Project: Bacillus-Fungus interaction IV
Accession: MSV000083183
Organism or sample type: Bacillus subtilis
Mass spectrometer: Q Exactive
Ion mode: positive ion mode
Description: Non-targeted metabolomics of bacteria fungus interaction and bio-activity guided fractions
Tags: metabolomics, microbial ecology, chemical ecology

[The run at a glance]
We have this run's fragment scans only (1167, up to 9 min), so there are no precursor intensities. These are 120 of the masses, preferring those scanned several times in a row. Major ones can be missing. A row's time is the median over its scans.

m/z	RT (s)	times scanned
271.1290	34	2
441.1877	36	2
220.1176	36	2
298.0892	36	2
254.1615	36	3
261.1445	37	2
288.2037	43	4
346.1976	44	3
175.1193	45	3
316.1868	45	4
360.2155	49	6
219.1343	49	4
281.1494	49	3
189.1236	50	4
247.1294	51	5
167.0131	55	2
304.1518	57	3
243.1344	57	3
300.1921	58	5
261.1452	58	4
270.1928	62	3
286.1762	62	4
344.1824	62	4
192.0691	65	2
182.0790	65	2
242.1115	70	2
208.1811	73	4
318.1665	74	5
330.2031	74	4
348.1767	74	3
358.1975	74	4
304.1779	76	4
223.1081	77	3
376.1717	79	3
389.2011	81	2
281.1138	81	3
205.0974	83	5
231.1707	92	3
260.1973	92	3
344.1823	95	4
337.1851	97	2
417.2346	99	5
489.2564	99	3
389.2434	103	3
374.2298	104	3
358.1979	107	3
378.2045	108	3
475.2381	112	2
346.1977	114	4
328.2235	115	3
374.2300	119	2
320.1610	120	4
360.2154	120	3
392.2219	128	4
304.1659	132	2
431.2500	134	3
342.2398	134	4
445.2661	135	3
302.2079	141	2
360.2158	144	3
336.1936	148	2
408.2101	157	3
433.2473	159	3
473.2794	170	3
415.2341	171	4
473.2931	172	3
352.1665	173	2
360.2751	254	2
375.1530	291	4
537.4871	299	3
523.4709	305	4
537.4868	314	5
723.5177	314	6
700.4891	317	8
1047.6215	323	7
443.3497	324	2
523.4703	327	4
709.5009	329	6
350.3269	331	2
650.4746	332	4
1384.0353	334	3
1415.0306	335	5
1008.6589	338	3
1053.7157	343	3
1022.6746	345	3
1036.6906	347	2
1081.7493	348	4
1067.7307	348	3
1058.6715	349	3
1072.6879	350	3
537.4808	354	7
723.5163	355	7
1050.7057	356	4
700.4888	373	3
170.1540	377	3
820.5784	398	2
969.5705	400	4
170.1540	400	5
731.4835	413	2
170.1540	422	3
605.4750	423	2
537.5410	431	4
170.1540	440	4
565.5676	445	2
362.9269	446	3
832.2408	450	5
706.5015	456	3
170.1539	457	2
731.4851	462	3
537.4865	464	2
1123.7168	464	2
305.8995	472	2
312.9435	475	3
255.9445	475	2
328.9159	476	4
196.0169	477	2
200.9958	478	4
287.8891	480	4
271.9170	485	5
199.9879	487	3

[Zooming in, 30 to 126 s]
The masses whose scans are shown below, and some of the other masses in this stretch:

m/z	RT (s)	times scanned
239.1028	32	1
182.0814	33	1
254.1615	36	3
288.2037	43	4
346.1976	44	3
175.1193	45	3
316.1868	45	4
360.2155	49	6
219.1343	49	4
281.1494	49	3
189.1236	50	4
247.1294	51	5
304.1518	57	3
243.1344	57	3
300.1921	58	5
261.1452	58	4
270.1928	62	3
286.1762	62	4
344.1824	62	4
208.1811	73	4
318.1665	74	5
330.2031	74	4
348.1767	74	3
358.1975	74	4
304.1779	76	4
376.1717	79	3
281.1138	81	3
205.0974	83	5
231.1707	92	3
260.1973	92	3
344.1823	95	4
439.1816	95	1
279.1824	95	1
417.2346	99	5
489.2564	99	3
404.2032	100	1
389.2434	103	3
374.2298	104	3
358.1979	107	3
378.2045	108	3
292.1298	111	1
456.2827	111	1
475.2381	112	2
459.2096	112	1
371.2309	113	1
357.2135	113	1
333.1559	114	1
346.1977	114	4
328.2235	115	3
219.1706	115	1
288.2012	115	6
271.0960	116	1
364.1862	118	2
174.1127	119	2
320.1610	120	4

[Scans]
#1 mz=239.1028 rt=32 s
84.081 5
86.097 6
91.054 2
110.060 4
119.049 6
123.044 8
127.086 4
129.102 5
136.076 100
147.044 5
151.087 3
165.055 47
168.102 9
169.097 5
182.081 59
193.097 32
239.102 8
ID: Assigned ions: 193.097 C10H13N2O2+, 182.081 C9H12NO3+, 165.055 C9H9O3+, 136.076 C8H10NO+. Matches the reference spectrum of Gly-Tyr. Formula C11H14N2O4, ion [M+H]+, structure NCC(O)=NC(Cc1ccc(O)cc1)C(=O)O. Compound class: Organic acids and derivatives > Carboxylic acids and derivatives.

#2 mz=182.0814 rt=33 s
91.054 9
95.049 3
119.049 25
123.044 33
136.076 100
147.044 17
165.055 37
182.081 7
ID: Assigned ions: 165.055 C9H9O3+, 136.076 C8H10NO+. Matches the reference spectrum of Tyrosine. Formula C9H11NO3, ion [M+H]+, structure NC(Cc1ccc(O)cc1)C(=O)O. Compound class: Organic acids and derivatives / Carboxylic acids and derivatives.

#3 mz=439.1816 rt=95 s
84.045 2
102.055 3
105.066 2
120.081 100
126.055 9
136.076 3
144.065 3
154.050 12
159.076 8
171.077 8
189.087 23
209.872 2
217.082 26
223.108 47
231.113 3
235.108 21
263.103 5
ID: Assigned ions: 223.108 C11H15N2O3+, 120.081 C8H10N+. Ion C19H27N4O8+, likely [M+H]+ of C19H26N4O8; structure open. Likely class: Polypeptides.
Structure candidates for C19H26N4O8 [M+H]+, most likely first:
NC(CO)C(=O)NC(CCC(=O)O)C(=O)NC(Cc1ccccc1)C(=O)NCC(=O)O (in silico) 0.19
other 0.81

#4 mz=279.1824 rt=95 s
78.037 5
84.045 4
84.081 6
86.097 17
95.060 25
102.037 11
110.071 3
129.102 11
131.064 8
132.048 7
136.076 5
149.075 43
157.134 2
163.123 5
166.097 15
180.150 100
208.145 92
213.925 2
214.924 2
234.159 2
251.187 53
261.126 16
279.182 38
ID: Ion formula C14H23N4O2+; adduct and structure open. Another ion of the same compound would help confirm this.

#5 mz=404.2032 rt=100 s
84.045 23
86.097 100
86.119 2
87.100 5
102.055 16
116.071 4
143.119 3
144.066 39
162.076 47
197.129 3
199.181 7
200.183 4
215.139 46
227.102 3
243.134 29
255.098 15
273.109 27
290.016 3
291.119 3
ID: Assigned product ions: 215.139 C10H19N2O3+, 162.076 C6H12NO4+, 144.066 C6H10NO3+, 86.097 C5H12N+. Ion C17H30N3O8+, likely [M+H]+ of C17H29N3O8; structure open.

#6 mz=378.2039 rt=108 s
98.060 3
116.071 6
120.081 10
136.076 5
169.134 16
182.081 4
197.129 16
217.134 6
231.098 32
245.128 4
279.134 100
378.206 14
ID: Assigned product ions: 279.134 C14H19N2O4+, 231.098 C9H15N2O5+, 197.129 C10H17N2O2+, 169.134 C9H17N2O+. [M+H]+ of C19H27N3O5; a weak lead is Val-Pro-Tyr, CC(C)C(N)C(=O)N1CCCC1C(=O)NC(Cc1ccc(O)cc1)C(=O)O or something close to it. Likely class: Carboxylic acids and derivatives.

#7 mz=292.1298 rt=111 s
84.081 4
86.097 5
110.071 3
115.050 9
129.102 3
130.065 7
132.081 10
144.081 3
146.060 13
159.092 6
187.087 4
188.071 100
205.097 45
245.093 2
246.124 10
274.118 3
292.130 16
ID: Precursor loses CH2O2 to 246.124. Assigned product ions: 246.124 C13H16N3O2+, 205.097 C11H13N2O2+, 188.071 C11H10NO2+, 146.060 C9H8NO+, 132.081 C9H10N+, 115.050 C4H7N2O2+. Likely NC(CO)C(=O)NC(Cc1c[nH]c2ccccc12)C(=O)O or a close isomer (C14H17N3O4, [M+H]+). Likely class: Carboxylic acids and derivatives.

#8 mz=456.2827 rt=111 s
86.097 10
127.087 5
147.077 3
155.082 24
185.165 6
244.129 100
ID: Assigned ions: 244.129 C10H18N3O4+, 185.165 C10H21N2O+, 155.082 C7H11N2O2+, 127.087 C6H11N2O+, 86.097 C5H12N+. Ion formula probably C21H38N5O6+.

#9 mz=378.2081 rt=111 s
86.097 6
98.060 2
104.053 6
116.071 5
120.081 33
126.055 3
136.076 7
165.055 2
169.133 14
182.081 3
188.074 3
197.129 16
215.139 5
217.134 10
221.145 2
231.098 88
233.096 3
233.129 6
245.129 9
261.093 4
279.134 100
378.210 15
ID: Fragments with one fitting formula: 136.076 C8H10NO+, 120.081 C8H10N+, 116.071 C5H10NO2+, 86.097 C5H12N+. No confident formula. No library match.

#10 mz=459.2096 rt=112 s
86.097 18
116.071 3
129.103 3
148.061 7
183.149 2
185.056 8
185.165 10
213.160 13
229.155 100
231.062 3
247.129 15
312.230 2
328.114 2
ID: Fragments with one fitting formula: 86.097 C5H12N+. Formula candidates: C19H31N4O9+, score 0.22. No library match.

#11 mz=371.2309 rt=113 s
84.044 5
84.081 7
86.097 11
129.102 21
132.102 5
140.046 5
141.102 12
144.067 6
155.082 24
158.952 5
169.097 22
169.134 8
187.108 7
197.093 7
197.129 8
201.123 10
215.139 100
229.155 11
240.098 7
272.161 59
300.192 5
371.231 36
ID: Fragments: 272.161 C12H22N3O4+, 215.139 C10H19N2O3+, 169.097 C8H13N2O2+, 155.082 C7H11N2O2+. Ion C17H31N4O5+, likely [M+H]+ of C17H30N4O5; structure open. Likely class: Polypeptides.
Structure candidates for C17H30N4O5 [M+H]+, most likely first:
CC(C)C(N)C(=O)NCC(=O)N1CCCC1C(=O)NC(C(=O)O)C(C)C (in silico) 0.13
CC(C)C(N)C(=O)N1CCCC1C(=O)NCC(=O)NC(C(=O)O)C(C)C 0.12
other 0.75

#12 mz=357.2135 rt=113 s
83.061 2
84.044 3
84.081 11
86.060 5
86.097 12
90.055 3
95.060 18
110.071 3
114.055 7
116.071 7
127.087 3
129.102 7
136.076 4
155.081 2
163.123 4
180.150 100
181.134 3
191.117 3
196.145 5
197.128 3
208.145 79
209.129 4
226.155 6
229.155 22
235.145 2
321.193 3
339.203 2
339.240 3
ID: Ion formula probably C16H29N4O5+. This spectrum alone may not be enough to confirm it.

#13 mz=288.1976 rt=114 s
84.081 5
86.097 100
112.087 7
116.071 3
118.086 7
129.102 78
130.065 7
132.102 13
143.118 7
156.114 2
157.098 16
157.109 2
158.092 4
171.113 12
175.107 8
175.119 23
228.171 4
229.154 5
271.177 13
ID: Fragments with one fitting formula: 130.065 C9H8N+, 118.086 C5H12NO2+, 86.097 C5H12N+. No confident formula. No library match.

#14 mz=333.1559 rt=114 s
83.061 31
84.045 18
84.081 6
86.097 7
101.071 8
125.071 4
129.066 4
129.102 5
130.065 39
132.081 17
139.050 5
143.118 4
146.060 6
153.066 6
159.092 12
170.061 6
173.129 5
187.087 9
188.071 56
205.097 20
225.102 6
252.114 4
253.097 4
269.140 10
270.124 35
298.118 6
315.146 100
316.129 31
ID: Precursor loses NH3 to 316.129, H2O to 315.146, CH2O2 + H2O to 269.140. Fragment formulas: 315.146 C16H19N4O3+, 270.124 C15H16N3O2+, 188.071 C11H10NO2+, 130.065 C9H8N+. [M+H]+ of C16H20N4O4; a weak lead is Glutaminyl-tryptophan, NC(=O)CCC(N)C(=O)NC(Cc1c[nH]c2ccccc12)C(=O)O or something close to it. Likely class: Carboxylic acids and derivatives.

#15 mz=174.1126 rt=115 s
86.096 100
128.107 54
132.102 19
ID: Precursor loses C2H2O to 132.102, CH2O2 to 128.107. Assigned product ions: 132.102 C6H14NO2+, 128.107 C7H14NO+, 86.096 C5H12N+. [M+H]+ of C8H15NO3; a weak lead is N-acetyl-l-leucine, CC(=O)NC(CC(C)C)C(=O)O or something close to it. Likely class: Carboxylic acids and derivatives.

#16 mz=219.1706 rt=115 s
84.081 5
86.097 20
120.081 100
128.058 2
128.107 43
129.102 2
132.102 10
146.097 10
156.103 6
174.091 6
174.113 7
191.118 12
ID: Precursor loses C3H9NO2 to 128.107. Fragments: 174.113 C8H16NO3+, 156.103 C8H14NO2+, 132.102 C6H14NO2+, 128.107 C7H14NO+, 120.081 C8H10N+, 86.097 C5H12N+. Ion formula probably C10H23N2O3+.

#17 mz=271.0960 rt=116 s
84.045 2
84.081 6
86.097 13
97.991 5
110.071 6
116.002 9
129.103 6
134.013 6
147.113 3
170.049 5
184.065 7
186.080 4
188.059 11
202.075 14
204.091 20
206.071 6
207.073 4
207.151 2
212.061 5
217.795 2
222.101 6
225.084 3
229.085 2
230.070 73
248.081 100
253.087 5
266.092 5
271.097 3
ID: Reads as calcium adduct ion (CaC10H19N2O4+).

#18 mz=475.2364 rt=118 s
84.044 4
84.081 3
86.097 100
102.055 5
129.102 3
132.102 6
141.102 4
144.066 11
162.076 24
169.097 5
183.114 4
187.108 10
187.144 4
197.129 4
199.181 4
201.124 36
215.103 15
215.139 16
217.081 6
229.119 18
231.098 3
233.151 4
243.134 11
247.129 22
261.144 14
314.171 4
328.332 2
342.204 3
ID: Fragments with one fitting formula: 144.066 C6H10NO3+, 86.097 C5H12N+. No confident formula. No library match.

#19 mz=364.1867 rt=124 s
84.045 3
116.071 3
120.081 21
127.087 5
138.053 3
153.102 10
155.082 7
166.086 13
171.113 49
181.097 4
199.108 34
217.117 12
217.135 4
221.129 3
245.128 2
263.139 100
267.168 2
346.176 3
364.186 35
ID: Fragments: 263.139 C14H19N2O3+, 171.113 C8H15N2O2+. Likely Thr-Pro-Phe, CC(O)C(N)C(=O)N1CCCC1C(=O)NC(Cc1ccccc1)C(=O)O or a close isomer (C18H25N3O5, [M+H]+). Likely class: Polypeptides.

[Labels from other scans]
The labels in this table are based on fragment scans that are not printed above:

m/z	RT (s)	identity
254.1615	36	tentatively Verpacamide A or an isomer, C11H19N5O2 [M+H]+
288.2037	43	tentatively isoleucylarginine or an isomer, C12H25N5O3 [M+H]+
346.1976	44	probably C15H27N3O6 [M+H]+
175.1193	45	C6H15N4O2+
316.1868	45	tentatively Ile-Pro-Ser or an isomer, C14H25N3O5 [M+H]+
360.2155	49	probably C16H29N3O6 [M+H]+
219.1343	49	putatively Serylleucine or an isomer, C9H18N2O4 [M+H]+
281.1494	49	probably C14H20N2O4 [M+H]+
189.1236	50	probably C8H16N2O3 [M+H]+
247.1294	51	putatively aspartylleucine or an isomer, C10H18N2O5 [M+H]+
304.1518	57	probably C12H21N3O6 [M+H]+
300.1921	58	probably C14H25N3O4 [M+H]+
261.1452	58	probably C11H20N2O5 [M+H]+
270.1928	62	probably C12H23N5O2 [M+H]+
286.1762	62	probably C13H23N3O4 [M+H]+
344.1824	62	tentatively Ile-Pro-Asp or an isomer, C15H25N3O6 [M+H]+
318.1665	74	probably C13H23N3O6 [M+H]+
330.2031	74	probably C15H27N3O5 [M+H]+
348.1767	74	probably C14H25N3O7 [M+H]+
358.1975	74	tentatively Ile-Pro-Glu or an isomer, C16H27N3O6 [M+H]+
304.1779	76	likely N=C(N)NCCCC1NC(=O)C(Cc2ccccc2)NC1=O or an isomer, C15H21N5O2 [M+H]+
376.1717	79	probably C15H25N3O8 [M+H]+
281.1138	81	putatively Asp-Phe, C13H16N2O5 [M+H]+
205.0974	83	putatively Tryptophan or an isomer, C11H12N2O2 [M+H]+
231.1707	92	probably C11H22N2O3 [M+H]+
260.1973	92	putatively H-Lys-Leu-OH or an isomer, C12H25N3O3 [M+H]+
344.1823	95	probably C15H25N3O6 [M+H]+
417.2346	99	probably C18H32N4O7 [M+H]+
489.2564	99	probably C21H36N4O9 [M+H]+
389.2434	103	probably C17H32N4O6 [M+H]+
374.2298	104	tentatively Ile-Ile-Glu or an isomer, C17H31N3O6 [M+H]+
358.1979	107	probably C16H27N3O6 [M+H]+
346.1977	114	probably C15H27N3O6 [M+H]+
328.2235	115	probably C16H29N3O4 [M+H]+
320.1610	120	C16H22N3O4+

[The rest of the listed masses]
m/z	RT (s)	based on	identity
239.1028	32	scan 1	putatively Gly-Tyr, C11H14N2O4 [M+H]+
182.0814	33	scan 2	putatively Tyrosine, C9H11NO3 [M+H]+
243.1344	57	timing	probably [M+H-H2O]+ of the molecule that gives 261.1452 (C11H20N2O5)
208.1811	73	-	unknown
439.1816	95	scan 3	probably C19H26N4O8 [M+H]+
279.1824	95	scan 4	probably C14H23N4O2+
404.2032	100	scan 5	probably C17H29N3O8 [M+H]+
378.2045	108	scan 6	tentatively Val-Pro-Tyr or an isomer, C19H27N3O5 [M+H]+
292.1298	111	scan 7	likely NC(CO)C(=O)NC(Cc1c[nH]c2ccccc12)C(=O)O or an isomer, C14H17N3O4 [M+H]+
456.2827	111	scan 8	tentatively C21H38N5O6+
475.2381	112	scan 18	unknown
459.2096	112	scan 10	unknown
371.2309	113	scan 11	probably C17H30N4O5 [M+H]+
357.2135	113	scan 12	tentatively C16H29N4O5+
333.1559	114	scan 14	tentatively Glutaminyl-tryptophan or an isomer, C16H20N4O4 [M+H]+
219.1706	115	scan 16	tentatively C10H23N2O3+
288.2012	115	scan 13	unknown
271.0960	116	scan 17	probably a calcium adduct ion
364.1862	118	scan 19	likely Thr-Pro-Phe or an isomer, C18H25N3O5 [M+H]+
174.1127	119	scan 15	tentatively N-acetyl-l-leucine or an isomer, C8H15NO3 [M+H]+

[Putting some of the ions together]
- At 58 s, 2 masses probably come from one molecule, C11H20N2O5: 261.1452 [M+H]+ and 243.1344 [M+H-H2O]+.